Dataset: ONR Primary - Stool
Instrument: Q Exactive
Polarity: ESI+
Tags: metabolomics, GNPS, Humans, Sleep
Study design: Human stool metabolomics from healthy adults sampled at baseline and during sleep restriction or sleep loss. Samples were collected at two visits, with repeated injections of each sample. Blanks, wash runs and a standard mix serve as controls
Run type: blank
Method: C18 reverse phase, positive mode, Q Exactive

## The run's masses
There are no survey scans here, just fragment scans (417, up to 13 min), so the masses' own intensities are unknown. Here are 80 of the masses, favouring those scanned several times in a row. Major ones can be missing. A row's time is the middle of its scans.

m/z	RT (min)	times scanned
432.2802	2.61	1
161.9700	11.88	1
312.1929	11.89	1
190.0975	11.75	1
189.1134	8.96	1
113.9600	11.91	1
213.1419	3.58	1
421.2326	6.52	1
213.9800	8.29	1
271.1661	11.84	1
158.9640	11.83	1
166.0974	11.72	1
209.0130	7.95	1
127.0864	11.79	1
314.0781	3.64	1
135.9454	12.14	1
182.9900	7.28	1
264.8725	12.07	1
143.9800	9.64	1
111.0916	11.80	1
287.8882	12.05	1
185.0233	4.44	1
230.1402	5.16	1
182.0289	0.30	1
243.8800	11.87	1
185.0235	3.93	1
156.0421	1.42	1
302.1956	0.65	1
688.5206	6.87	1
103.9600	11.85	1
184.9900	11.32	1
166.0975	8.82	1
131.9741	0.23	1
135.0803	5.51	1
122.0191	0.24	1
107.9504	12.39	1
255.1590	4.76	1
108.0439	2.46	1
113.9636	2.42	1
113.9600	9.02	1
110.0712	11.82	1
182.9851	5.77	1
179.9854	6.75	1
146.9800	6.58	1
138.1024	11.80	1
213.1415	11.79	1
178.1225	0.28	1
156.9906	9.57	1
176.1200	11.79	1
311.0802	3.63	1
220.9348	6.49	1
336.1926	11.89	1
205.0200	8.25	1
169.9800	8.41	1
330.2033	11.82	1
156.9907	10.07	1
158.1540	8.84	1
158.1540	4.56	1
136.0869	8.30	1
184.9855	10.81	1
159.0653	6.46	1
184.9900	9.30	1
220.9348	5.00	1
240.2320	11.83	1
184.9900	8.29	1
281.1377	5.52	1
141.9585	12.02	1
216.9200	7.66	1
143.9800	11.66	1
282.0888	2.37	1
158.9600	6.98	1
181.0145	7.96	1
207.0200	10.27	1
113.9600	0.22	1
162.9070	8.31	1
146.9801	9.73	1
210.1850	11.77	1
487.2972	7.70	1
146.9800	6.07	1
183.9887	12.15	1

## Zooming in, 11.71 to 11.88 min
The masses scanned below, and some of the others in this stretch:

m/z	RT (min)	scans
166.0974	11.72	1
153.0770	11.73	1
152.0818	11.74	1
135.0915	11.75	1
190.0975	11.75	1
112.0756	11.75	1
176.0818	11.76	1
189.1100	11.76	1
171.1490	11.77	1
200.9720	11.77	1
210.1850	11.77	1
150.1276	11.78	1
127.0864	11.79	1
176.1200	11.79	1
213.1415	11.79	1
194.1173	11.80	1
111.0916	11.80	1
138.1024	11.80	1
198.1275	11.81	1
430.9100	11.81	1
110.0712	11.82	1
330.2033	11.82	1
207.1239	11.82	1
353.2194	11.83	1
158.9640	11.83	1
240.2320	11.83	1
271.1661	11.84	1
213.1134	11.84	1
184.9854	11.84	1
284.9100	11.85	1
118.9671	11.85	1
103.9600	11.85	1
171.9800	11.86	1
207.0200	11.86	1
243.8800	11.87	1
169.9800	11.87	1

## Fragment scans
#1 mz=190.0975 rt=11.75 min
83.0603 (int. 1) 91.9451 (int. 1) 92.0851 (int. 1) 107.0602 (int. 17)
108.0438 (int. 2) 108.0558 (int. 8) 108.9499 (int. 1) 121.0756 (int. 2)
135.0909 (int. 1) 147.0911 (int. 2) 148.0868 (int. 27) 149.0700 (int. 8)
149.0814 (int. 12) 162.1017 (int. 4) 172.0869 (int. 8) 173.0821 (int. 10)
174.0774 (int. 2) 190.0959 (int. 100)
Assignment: Ion C10H12N3O+, likely [M+H]+ of C10H11N3O; structure open. (p = 0.78).
Peak formulas, by exact mass: 190.0959: C10H12N3O+ precursor; 172.0869: C10H10N3+; 162.1017: C9H12N3+; 149.0700: C8H9N2O+; 148.0868: C8H10N3+; 147.0911: C9H11N2+; 135.0909: C8H11N2+; 121.0756: C7H9N2+; 108.0558: C5H6N3+; 108.0438: C6H6NO+; 107.0602: C6H7N2+; 83.0603: C4H7N2+
Chance of each structure for C10H11N3O [M+H]+: Cc1cc(C)n2c(=O)cc(C)nc2n1 (in silico): 10%; not listed: 90%

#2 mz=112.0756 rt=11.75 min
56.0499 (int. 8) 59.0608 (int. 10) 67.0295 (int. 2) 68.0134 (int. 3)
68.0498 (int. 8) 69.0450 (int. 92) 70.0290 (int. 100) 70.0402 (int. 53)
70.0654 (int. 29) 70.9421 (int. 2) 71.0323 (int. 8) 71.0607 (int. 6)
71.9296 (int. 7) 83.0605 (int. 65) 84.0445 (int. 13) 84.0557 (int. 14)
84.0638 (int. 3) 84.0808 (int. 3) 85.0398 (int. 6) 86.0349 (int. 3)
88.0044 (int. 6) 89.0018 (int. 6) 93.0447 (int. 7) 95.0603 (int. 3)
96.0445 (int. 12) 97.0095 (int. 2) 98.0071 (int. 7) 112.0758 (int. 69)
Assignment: Ion C6H10NO+, likely [M+H]+ of C6H9NO; structure open.

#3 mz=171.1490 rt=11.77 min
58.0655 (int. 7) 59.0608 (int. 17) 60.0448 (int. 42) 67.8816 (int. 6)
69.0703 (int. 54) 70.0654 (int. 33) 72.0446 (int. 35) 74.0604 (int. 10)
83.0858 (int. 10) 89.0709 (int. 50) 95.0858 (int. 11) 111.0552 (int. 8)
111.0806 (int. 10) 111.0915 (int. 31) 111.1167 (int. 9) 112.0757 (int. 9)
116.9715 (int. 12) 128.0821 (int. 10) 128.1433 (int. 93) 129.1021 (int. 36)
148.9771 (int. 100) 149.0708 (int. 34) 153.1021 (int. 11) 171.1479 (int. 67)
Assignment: Ion C9H19N2O+, likely [M+H]+ of C9H18N2O; structure open. (p = 0.86).
Peak formulas, by exact mass: 171.1479: C9H19N2O+ precursor; 129.1021: C6H13N2O+; 128.1433: C8H18N+; 112.0757: C6H10NO+; 111.1167: C8H15+; 111.0915: C6H11N2+; 111.0806: C7H11O+; 95.0858: C7H11+; 89.0709: C3H9N2O+; 83.0858: C6H11+; 74.0604: C3H8NO+; 72.0446: C3H6NO+; 70.0654: C4H8N+; 69.0703: C5H9+; 60.0448: C2H6NO+; 59.0608: C2H7N2+; 58.0655: C3H8N+

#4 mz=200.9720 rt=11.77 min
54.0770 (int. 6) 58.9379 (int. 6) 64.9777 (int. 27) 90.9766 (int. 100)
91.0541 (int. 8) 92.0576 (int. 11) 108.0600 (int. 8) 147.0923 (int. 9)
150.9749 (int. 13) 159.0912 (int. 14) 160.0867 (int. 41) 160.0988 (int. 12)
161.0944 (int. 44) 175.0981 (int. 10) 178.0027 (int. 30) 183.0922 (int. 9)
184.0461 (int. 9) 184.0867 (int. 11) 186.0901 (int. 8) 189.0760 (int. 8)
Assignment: Likely inorganic or metal-containing ion. A better scan would help confirm this. (p = 0.78)

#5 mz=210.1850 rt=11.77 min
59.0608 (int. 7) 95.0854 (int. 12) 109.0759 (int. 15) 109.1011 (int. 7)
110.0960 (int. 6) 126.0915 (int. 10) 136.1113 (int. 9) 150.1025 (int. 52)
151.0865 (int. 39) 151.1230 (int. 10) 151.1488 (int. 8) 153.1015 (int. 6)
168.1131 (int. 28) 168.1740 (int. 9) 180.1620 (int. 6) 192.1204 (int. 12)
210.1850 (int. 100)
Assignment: Best ion formula, uncertain: C13H24NO+. A better scan would help confirm this.

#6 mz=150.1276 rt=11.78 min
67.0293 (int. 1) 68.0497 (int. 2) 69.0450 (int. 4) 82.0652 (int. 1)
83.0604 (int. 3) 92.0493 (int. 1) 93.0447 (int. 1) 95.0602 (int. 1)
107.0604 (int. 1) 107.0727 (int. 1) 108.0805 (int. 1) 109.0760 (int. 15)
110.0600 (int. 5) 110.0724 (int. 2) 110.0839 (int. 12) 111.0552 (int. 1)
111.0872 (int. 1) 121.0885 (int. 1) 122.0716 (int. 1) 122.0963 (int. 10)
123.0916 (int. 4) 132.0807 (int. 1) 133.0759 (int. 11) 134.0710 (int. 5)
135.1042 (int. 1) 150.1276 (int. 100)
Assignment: The ion is C10H16N+.

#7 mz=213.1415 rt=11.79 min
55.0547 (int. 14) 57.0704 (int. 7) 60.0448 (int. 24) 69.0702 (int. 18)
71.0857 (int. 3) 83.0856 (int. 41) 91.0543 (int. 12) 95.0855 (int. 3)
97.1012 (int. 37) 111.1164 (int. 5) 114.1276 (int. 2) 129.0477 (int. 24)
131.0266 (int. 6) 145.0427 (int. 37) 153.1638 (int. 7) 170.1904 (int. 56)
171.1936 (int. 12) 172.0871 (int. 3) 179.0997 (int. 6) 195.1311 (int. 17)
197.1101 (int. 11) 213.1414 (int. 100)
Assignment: Mass differences fit H2O to 195.1311.

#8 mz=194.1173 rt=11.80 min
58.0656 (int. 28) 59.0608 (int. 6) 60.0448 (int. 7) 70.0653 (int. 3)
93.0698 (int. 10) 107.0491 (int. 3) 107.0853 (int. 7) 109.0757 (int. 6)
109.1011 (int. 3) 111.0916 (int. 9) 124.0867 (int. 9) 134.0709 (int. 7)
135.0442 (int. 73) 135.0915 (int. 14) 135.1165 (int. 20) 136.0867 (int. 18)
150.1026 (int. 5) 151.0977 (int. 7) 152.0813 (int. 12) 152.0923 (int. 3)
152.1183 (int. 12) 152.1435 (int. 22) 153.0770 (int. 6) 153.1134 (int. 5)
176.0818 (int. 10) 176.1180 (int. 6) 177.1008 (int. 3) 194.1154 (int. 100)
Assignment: Mass differences fit C3H9N to 135.0442. Formula candidates: C11H16NO2+ 0.32.

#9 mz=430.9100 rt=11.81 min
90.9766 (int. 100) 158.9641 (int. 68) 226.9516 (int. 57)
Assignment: Likely salt cluster ion. (p = 0.80)

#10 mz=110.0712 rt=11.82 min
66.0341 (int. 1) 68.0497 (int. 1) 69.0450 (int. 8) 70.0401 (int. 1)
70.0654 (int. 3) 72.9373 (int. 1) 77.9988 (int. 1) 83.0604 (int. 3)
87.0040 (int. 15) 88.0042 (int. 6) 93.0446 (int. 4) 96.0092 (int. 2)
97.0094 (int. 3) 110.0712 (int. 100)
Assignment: The ion is C5H8N3+. A better scan would help confirm this.

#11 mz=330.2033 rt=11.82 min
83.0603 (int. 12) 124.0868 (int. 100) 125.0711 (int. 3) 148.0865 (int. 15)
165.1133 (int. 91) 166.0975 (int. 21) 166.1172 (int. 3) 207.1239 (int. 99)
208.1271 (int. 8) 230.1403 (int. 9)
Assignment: Best ion formula, uncertain: C16H24N7O+. Another ion of the same compound would help confirm this. (p = 0.54).
Peak formulas, by exact mass: 230.1403: C12H16N5+; 207.1239: C10H15N4O+; 166.0975: C8H12N3O+; 165.1133: C8H13N4+; 148.0865: C8H10N3+; 124.0868: C6H10N3+; 83.0603: C4H7N2+

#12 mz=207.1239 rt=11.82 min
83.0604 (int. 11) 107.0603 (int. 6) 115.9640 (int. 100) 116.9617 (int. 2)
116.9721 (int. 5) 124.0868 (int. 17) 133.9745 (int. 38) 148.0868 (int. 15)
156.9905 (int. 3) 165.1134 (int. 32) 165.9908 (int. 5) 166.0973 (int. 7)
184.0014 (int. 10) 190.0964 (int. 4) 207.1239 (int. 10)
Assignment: Elutes with scan 1, and together they fit one molecule, C10H11N3O, as [M+H]+ there and [M+NH4]+ here. That would make the ion C10H15N4O+.

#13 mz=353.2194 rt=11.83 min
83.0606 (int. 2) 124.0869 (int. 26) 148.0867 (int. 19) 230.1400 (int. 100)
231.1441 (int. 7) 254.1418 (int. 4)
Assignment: Best ion formula, uncertain: C18H25N8+. Another ion of the same compound would help confirm this. (p = 0.88).
Peak formulas, by exact mass: 230.1400: C12H16N5+; 148.0867: C8H10N3+; 124.0869: C6H10N3+

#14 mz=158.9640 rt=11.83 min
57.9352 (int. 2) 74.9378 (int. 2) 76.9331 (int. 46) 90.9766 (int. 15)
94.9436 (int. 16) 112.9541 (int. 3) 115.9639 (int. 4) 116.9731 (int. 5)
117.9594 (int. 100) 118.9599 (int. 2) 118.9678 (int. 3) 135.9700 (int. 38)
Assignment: Likely salt cluster ion. (p = 0.80)

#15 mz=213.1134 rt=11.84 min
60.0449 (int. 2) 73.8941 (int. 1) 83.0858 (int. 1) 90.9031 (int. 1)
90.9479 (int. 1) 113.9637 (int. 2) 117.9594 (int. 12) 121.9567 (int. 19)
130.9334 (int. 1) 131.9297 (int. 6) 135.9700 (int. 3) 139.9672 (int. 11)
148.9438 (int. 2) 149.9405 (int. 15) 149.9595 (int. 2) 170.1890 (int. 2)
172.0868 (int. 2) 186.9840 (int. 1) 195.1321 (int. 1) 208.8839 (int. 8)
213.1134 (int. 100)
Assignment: Likely inorganic or metal-containing ion. (p = 0.80)

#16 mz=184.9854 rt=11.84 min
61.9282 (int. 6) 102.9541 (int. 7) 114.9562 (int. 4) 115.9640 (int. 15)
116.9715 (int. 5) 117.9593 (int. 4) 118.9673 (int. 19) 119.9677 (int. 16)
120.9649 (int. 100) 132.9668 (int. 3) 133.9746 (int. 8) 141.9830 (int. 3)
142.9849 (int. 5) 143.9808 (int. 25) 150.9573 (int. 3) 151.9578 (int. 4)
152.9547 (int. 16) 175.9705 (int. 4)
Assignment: Likely inorganic or metal-containing ion. (p = 0.80)

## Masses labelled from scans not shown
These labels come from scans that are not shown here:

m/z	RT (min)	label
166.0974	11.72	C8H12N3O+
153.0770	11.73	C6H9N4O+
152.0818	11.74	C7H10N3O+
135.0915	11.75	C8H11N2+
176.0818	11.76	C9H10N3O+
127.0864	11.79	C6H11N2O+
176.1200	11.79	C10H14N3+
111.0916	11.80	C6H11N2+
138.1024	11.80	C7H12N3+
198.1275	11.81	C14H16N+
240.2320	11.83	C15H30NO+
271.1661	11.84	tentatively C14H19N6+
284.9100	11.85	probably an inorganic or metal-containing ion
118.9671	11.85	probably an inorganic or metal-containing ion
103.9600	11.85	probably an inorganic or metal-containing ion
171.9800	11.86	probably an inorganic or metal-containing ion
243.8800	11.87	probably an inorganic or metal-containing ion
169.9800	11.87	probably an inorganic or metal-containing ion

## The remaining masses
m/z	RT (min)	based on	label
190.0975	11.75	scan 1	probably C10H11N3O [M+H]+
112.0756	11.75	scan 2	probably C6H9NO [M+H]+
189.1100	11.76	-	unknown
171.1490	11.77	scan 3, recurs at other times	probably C9H18N2O [M+H]+ (perhaps background, or a peak's tail)
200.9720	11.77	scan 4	probably an inorganic or metal-containing ion
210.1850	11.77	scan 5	tentatively C13H24NO+
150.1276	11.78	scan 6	probably C10H16N+
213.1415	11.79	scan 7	unknown
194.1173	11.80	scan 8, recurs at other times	unknown (perhaps background, or a peak's tail)
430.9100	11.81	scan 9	probably a salt cluster ion
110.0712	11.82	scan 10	probably C5H8N3+
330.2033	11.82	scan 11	tentatively C16H24N7O+
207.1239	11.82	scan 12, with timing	probably [M+NH4]+ of the molecule that gives 190.0975 (C10H11N3O)
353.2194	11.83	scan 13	tentatively C18H25N8+
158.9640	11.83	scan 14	probably a salt cluster ion
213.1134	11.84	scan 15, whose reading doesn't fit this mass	unknown
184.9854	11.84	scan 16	probably an inorganic or metal-containing ion
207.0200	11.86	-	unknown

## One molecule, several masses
- At 11.75 min, 2 masses probably come from one molecule, C10H11N3O: 190.0975 [M+H]+ and 207.1239 [M+NH4]+.